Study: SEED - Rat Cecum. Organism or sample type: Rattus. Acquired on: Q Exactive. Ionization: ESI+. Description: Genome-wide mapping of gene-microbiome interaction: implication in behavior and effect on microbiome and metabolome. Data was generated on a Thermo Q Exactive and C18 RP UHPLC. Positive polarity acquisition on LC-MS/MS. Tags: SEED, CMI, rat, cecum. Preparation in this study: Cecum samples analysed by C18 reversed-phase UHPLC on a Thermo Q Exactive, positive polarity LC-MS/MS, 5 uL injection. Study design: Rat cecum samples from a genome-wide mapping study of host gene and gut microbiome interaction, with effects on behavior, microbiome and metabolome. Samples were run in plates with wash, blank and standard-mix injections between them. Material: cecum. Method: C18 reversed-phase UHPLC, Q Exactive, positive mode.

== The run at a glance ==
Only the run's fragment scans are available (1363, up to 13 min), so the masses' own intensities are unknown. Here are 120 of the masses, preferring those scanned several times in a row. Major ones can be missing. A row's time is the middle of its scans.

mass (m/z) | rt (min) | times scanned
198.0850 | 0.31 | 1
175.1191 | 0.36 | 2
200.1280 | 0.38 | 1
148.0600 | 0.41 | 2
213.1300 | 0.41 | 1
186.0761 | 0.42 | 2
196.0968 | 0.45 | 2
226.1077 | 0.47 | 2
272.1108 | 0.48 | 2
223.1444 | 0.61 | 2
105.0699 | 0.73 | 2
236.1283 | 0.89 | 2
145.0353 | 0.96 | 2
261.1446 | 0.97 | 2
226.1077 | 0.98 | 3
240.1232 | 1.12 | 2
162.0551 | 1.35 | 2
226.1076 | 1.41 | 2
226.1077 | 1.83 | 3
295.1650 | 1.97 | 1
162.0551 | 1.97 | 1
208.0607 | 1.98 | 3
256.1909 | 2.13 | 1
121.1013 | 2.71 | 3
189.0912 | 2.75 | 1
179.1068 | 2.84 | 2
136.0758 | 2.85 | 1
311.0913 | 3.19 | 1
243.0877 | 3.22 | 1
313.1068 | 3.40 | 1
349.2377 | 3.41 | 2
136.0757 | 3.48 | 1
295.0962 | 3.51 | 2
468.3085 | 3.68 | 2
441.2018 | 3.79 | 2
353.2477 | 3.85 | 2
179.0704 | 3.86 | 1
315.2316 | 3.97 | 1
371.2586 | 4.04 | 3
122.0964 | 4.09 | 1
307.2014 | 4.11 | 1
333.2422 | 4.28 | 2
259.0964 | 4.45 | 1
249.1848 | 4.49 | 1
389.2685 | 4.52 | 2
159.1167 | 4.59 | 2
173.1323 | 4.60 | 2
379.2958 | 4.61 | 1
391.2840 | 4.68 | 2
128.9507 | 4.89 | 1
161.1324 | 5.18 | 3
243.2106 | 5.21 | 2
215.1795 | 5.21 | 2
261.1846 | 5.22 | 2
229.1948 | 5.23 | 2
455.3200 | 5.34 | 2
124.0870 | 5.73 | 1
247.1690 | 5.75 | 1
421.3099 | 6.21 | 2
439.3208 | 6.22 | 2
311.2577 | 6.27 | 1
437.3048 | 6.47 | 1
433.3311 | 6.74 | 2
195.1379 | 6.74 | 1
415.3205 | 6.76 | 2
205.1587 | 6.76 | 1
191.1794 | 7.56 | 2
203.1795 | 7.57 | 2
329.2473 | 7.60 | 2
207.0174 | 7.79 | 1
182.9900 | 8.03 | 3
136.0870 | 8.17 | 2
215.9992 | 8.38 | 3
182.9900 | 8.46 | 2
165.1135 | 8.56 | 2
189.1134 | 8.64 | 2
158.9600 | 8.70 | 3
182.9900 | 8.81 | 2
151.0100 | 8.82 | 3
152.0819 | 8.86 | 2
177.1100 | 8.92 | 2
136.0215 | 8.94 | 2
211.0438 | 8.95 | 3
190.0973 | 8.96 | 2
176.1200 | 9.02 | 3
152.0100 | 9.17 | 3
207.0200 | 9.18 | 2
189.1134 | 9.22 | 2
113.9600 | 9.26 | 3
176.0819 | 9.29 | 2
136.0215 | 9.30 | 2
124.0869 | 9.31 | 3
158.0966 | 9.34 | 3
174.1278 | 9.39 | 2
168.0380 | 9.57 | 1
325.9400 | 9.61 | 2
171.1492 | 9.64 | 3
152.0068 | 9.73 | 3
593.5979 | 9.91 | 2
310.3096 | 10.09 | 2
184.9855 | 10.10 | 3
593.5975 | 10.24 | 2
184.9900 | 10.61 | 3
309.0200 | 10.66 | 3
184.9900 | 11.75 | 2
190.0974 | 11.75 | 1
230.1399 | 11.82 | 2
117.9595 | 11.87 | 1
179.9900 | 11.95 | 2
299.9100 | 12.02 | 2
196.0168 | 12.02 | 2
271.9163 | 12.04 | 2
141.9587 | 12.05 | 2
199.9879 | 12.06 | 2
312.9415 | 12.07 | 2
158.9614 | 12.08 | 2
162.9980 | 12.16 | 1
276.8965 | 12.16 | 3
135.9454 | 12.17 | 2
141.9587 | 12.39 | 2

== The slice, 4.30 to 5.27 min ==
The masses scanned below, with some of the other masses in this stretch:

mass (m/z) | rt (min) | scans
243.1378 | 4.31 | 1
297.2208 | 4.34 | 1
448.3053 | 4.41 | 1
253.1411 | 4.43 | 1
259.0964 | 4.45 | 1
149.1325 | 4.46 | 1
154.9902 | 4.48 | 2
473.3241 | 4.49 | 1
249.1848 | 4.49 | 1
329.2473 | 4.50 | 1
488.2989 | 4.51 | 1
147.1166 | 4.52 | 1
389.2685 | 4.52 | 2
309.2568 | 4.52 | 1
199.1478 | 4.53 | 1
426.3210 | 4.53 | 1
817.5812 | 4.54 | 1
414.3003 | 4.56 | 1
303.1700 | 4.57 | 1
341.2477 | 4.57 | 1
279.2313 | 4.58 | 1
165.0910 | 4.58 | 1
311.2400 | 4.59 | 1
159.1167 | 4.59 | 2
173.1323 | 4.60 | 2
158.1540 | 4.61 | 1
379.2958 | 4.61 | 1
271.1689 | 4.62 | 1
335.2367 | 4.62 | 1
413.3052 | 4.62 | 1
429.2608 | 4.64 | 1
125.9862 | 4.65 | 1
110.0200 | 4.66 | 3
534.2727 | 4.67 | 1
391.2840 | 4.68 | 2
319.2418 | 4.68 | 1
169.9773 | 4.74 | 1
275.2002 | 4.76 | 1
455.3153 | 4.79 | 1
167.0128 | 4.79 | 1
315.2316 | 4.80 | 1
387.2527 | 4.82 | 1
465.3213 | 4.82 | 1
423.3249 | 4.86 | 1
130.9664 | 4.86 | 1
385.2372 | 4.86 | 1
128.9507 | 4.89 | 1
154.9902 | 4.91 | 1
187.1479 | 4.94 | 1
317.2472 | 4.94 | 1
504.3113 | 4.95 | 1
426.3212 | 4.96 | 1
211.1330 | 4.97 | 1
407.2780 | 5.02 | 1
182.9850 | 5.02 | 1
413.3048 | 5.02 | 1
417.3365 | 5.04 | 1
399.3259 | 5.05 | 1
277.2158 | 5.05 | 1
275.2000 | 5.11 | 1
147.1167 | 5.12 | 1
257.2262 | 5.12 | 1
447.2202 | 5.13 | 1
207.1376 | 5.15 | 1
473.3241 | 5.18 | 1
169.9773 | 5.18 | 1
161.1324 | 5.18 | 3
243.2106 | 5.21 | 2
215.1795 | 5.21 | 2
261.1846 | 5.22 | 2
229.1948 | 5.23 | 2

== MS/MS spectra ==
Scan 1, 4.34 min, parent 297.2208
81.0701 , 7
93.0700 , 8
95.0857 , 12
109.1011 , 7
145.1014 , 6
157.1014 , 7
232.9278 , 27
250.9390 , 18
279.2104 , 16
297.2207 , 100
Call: Best ion formula, uncertain: C21H29O+. Estimated probability 0.58.
Peaks: 297.2207 = precursor; 279.2104 = C21H27+; 157.1014 = C12H13+; 145.1014 = C11H13+; 109.1011 = C8H13+; 95.0857 = C7H11+; 93.0700 = C7H9+; 81.0701 = C6H9+
Candidates, with the chance of each: CC(=O)C1=CCC2C3=CC=C4CCCCC4(C)C3CCC12C as [M+H]+, p=0.15; CC(=O)C1CCC2C3=CC=C4C=CCCC4(C)C3CCC12C as [M+H]+, p=0.08; 17alpha-hydroxypregnenolone, CC(=O)C1(O)CCC2C3CC=C4CC(O)CCC4(C)C3CCC21C as [M+H-2H2O]+, p=0.06; CC12C=CCC=C1CCC1C2=CCC2(C)C(CCO)=CCC12 as [M+H]+, p=0.04; something else, p=0.67

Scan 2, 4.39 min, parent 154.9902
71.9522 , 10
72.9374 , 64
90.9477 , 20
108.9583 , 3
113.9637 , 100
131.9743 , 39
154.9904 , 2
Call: Reads as inorganic or metal-containing ion. Estimated probability 0.80.

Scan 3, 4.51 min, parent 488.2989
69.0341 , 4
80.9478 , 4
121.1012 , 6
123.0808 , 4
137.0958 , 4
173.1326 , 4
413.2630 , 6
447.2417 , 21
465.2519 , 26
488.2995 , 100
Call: Best ion formula, uncertain: C28H42NO6+. A better scan would help confirm this.

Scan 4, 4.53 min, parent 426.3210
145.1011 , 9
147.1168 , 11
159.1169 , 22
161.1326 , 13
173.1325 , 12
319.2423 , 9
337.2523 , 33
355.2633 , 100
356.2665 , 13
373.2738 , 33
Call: [M+NH4]+ of C24H40O5, probably Muricholic acid, CC(CCC(=O)O)C1CCC2C3C(O)C(O)C4CC(O)CCC4(C)C3CCC12C. Estimated probability 0.73. Likely class: Steroids and steroid derivatives.
Peaks: 373.2738 = C24H37O3+; 355.2633 = C24H35O2+; 337.2523 = C24H33O+; 173.1325 = C13H17+; 161.1326 = C12H17+; 159.1169 = C12H15+; 147.1168 = C11H15+; 145.1011 = C11H13+
Candidates for C24H40O5 [M+NH4]+, with the chance of each: Muricholic acid, CC(CCC(=O)O)C1CCC2C3C(O)C(O)C4CC(O)CCC4(C)C3CCC12C, p=0.73; CC(CCC(=O)O)C1CCC2C3C(O)CC4CC(O)CCC4(C)C3C(O)CC12C, p=0.05; something else, p=0.22

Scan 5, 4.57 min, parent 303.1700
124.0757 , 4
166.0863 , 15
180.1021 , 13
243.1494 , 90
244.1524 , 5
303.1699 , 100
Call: [M+H]+ of C17H22N2O3; a weak lead is CCC1=C(C)C(=O)NC1=Cc1[nH]c(C)c(CCC(=O)O)c1C or something close to it. Estimated probability 0.51.
Peaks: 303.1699 = precursor; 243.1494 = C15H19N2O+; 180.1021 = C10H14NO2+; 166.0863 = C9H12NO2+; 124.0757 = C7H10NO+
Candidates for C17H22N2O3 [M+H]+, with the chance of each: CCC1=C(C)C(=O)NC1=Cc1[nH]c(C)c(CCC(=O)O)c1C, p=0.29; CCC1=C(CC)C(=Cc2[nH]cc(CCC(=O)O)c2C)NC1=O, p=0.05; CCC1=C(C)C(=O)NC1=Cc1cc(C)c(CCCC(=O)O)[nH]1, p=0.04; something else, p=0.62

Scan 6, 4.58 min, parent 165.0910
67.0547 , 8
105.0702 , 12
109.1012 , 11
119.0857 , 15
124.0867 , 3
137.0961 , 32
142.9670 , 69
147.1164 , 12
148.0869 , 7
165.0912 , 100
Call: The ion is C10H13O2+. A better scan would help confirm this.

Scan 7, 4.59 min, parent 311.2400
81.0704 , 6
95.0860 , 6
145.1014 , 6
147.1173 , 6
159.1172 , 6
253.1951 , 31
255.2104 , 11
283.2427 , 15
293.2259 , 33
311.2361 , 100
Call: Small ions: 95.0860 C7H11+, 81.0704 C6H9+.

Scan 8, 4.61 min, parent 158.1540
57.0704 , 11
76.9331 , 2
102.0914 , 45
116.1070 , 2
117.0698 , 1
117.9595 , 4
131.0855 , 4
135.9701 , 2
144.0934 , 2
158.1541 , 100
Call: Likely formula C9H19NO ([M+H]+, ion C9H20NO+). A better scan would help confirm this. Estimated probability 0.93.
Peaks: 158.1541 = precursor; 102.0914 = C5H12NO+; 57.0704 = C4H9+

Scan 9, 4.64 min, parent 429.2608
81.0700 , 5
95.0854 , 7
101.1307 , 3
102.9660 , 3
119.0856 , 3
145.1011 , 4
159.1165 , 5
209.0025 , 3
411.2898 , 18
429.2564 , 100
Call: Small ions: 159.1165 C12H15+, 145.1011 C11H13+, 119.0856 C9H11+, 95.0854 C7H11+, 81.0700 C6H9+.

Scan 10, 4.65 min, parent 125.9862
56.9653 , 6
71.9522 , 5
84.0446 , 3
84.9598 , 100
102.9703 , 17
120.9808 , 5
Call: Reads as calcium adduct ion (CaC3H4NO2+). Estimated probability 0.65.

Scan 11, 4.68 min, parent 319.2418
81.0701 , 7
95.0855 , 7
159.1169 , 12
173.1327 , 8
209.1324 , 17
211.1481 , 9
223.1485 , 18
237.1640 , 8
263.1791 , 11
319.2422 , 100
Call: Best ion formula, uncertain: C24H31+. Estimated probability 0.77.
Peaks: 319.2422 = precursor; 263.1791 = C20H23+; 237.1640 = C18H21+; 223.1485 = C17H19+; 211.1481 = C16H19+; 209.1324 = C16H17+; 173.1327 = C13H17+; 159.1169 = C12H15+; 95.0855 = C7H11+; 81.0701 = C6H9+

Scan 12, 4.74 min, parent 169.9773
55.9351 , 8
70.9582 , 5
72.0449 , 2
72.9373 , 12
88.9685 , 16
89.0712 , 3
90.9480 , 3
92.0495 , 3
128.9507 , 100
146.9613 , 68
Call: Reads as inorganic or metal-containing ion. Estimated probability 0.80.

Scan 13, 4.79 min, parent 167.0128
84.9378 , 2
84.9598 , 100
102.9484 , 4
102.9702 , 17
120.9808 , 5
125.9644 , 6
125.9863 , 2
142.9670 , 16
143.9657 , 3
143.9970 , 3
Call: Reads as inorganic or metal-containing ion. Estimated probability 0.80.

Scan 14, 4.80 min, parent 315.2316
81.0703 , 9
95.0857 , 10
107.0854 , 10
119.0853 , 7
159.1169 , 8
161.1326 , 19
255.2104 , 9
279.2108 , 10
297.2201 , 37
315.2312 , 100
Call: The ion is C21H31O2+. Estimated probability 1.00. Likely class: Steroids and steroid derivatives.
Peaks: 315.2312 = precursor; 279.2108 = C21H27+; 255.2104 = C19H27+; 161.1326 = C12H17+; 159.1169 = C12H15+; 119.0853 = C9H11+; 107.0854 = C8H11+; 95.0857 = C7H11+; 81.0703 = C6H9+

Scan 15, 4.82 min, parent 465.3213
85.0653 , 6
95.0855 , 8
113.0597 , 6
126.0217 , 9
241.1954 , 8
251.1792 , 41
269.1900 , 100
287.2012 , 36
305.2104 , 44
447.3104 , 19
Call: Likely formula C27H44O6 ([M+H]+, ion C27H45O6+). Estimated probability 0.95. Likely class: Steroids and steroid derivatives.
Peaks: 447.3104 = C27H43O5+; 305.2104 = C19H29O3+; 287.2012 = C19H27O2+; 251.1792 = C19H23+; 241.1954 = C18H25+; 113.0597 = C6H9O2+; 95.0855 = C7H11+; 85.0653 = C5H9O+
Candidates for C27H44O6 [M+H]+, with the chance of each: atroviolacegenin, CC1C2C(CC3C4CC(O)C5CC(O)C(O)CC5(C)C4CCC32C)OC12CCC(CO)CO2, p=0.30; something else, p=0.70

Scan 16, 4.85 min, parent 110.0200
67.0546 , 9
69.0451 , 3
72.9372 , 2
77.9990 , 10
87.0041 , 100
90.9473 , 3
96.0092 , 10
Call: Reads as inorganic or metal-containing ion. A better scan would help confirm this. Estimated probability 0.90.

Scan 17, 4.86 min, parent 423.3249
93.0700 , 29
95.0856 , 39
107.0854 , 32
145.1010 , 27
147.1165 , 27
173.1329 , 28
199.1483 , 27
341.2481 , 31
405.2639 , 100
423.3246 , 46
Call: Best ion formula, uncertain: C29H43O2+. A better scan would help confirm this. Estimated probability 0.78.
Peaks: 423.3246 = precursor; 341.2481 = C23H33O2+; 199.1483 = C15H19+; 173.1329 = C13H17+; 147.1165 = C11H15+; 145.1010 = C11H13+; 107.0854 = C8H11+; 95.0856 = C7H11+; 93.0700 = C7H9+

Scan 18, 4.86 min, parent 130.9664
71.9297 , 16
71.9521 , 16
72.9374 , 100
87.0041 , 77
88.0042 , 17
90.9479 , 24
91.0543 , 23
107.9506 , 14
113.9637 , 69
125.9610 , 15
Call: Reads as inorganic or metal-containing ion. Estimated probability 0.80.

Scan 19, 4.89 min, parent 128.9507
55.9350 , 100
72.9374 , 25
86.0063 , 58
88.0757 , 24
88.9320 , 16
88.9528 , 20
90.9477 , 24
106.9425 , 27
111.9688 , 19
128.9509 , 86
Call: Reads as iron adduct ion (FeC2H3NO2+). Estimated probability 0.97.

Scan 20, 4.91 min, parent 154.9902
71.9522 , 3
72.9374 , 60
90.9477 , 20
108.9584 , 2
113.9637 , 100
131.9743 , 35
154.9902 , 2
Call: Reads as inorganic or metal-containing ion. Estimated probability 0.80.

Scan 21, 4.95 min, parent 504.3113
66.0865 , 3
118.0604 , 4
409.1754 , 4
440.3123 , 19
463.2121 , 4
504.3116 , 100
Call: Best ion formula, uncertain: C27H47NNaO4S+. A better scan would help confirm this. Estimated probability 0.69.
Peaks: 504.3116 = precursor; 440.3123 = C26H43NNaO3+

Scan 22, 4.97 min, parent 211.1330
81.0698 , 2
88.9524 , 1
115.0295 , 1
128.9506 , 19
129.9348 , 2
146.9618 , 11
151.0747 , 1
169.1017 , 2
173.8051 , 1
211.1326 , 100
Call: Best ion formula, uncertain: C12H19O3+. A better scan would help confirm this.

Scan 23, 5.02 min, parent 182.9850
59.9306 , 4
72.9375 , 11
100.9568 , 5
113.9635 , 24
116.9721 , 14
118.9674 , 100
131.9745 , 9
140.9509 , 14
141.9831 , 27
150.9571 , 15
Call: Reads as inorganic or metal-containing ion. Estimated probability 0.80.

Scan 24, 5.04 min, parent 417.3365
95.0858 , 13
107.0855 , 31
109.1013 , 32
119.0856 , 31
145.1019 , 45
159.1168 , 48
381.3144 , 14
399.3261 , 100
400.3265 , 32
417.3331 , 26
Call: Likely formula C27H48O5 ([M+H-2H2O]+, ion C27H45O3+). Estimated probability 0.86.
Peaks: 417.3331 = precursor; 399.3261 = C27H43O2+; 381.3144 = C27H41O+; 159.1168 = C12H15+; 145.1019 = C11H13+; 119.0856 = C9H11+; 109.1013 = C8H13+; 107.0855 = C8H11+; 95.0858 = C7H11+
Candidates for C27H48O5 [M+H-2H2O]+, with the chance of each: CC(CO)CC(O)CC(C)C1CCC2C3C(O)CC4CC(O)CCC4(C)C3CC(O)C12C, p=0.06; Latimerol, CC(CCCC(CO)CO)C1CCC2C3C(O)CC4CC(O)CCC4(C)C3CC(O)C12C, p=0.05; 5beta-Bufol, CC(CCCC(C)(O)CO)C1CCC2C3C(O)CC4CC(O)CCC4(C)C3CC(O)C12C, p=0.04; something else, p=0.85

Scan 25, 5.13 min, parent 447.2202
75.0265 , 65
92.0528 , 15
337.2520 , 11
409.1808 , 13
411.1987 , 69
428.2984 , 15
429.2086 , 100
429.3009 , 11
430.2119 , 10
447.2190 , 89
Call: Losses from the precursor: 2 H2O to 411.1987. Candidate ion formulas, none certain: C25H35O5S+ 0.37.

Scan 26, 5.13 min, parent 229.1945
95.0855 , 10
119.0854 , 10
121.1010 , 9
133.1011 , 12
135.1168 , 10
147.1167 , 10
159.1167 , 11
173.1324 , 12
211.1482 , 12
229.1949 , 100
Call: The ion is C17H25+. Estimated probability 0.99.
Peaks: 229.1949 = precursor; 173.1324 = C13H17+; 159.1167 = C12H15+; 147.1167 = C11H15+; 135.1168 = C10H15+; 133.1011 = C10H13+; 121.1010 = C9H13+; 119.0854 = C9H11+; 95.0855 = C7H11+

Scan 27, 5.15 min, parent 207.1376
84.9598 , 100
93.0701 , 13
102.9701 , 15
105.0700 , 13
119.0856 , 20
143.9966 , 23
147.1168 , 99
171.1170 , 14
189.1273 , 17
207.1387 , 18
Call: The ion is C13H19O2+. Estimated probability 1.00.
Peaks: 207.1387 = precursor; 189.1273 = C13H17O+; 171.1170 = C13H15+; 147.1168 = C11H15+; 119.0856 = C9H11+; 105.0700 = C8H9+; 93.0701 = C7H9+

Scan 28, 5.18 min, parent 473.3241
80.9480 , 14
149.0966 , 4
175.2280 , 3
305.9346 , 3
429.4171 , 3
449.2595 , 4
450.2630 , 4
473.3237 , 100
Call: Best ion formula, uncertain: C29H45O5+. A better scan would help confirm this.

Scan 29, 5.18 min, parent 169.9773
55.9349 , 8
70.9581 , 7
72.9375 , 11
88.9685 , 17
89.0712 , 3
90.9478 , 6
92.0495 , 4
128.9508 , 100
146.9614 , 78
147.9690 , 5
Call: Reads as inorganic or metal-containing ion. Estimated probability 0.80.

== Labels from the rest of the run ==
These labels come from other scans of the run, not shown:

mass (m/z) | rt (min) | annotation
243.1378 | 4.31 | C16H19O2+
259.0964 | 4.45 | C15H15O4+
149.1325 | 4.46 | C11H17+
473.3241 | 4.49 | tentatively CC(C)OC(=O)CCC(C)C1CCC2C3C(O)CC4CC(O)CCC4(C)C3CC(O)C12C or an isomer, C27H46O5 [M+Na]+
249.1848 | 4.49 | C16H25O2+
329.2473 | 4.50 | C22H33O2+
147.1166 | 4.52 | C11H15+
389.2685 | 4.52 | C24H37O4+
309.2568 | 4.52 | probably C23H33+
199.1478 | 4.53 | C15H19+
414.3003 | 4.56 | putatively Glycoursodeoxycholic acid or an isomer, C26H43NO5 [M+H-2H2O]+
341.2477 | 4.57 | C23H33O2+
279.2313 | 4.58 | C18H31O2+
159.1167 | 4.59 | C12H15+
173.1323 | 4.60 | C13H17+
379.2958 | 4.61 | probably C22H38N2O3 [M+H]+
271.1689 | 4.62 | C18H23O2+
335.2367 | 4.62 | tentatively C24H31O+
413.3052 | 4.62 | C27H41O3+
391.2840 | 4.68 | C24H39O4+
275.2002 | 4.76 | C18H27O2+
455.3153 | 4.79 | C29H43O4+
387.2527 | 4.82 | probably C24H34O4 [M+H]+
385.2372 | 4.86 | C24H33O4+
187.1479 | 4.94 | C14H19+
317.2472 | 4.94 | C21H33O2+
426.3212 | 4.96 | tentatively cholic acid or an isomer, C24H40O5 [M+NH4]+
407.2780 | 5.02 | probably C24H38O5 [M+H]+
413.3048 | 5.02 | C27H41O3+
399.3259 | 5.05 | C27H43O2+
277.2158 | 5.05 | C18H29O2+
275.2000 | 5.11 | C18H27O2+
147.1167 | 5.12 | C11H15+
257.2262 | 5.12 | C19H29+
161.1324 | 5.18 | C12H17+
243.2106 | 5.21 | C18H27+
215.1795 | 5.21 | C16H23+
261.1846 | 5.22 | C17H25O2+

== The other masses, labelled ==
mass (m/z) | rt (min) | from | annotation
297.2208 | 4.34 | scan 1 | tentatively C21H29O+
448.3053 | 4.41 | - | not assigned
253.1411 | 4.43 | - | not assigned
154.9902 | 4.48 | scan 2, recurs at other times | probably an inorganic or metal-containing ion (perhaps background, or a peak's tail)
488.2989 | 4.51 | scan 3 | tentatively C28H42NO6+
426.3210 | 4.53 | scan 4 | likely Muricholic acid, C24H40O5 [M+NH4]+
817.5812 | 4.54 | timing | probably [2M+H]+ of the molecule that gives 426.3210 (likely Muricholic acid)
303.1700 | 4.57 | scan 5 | tentatively CCC1=C(C)C(=O)NC1=Cc1[nH]c(C)c(CCC(=O)O)c1C or an isomer, C17H22N2O3 [M+H]+
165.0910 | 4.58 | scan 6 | probably C10H13O2+
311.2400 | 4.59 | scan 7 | not assigned
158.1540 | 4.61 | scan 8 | probably C9H19NO [M+H]+
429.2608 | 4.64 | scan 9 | not assigned
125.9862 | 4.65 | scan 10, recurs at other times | probably a calcium adduct ion (perhaps background, or a peak's tail)
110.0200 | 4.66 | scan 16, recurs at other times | probably an inorganic or metal-containing ion (perhaps background, or a peak's tail)
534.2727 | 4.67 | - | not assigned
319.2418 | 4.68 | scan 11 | tentatively C24H31+
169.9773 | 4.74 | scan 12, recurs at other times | probably an inorganic or metal-containing ion (perhaps background, or a peak's tail)
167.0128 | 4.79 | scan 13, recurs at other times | probably an inorganic or metal-containing ion (perhaps background, or a peak's tail)
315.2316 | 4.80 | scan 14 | C21H31O2+
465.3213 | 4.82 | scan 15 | probably C27H44O6 [M+H]+
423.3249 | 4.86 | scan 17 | tentatively C29H43O2+
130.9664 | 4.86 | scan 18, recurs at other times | probably an inorganic or metal-containing ion (perhaps background, or a peak's tail)
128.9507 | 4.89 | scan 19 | probably an iron adduct ion
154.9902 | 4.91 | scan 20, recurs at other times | probably an inorganic or metal-containing ion (perhaps background, or a peak's tail)
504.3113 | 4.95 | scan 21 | tentatively C27H47NNaO4S+
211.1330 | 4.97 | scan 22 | tentatively C12H19O3+
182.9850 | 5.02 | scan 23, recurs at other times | probably an inorganic or metal-containing ion (perhaps background, or a peak's tail)
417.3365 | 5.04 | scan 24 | probably C27H48O5 [M+H-2H2O]+
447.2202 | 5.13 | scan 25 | not assigned
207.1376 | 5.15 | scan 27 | C13H19O2+
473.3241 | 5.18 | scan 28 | tentatively C29H45O5+
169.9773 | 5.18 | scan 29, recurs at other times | probably an inorganic or metal-containing ion (perhaps background, or a peak's tail)
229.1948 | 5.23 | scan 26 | C17H25+

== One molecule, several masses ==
- At 4.53 min, 2 masses probably come from one molecule, likely Muricholic acid (C24H40O5): 426.3210 [M+NH4]+ and 817.5812 [2M+H]+.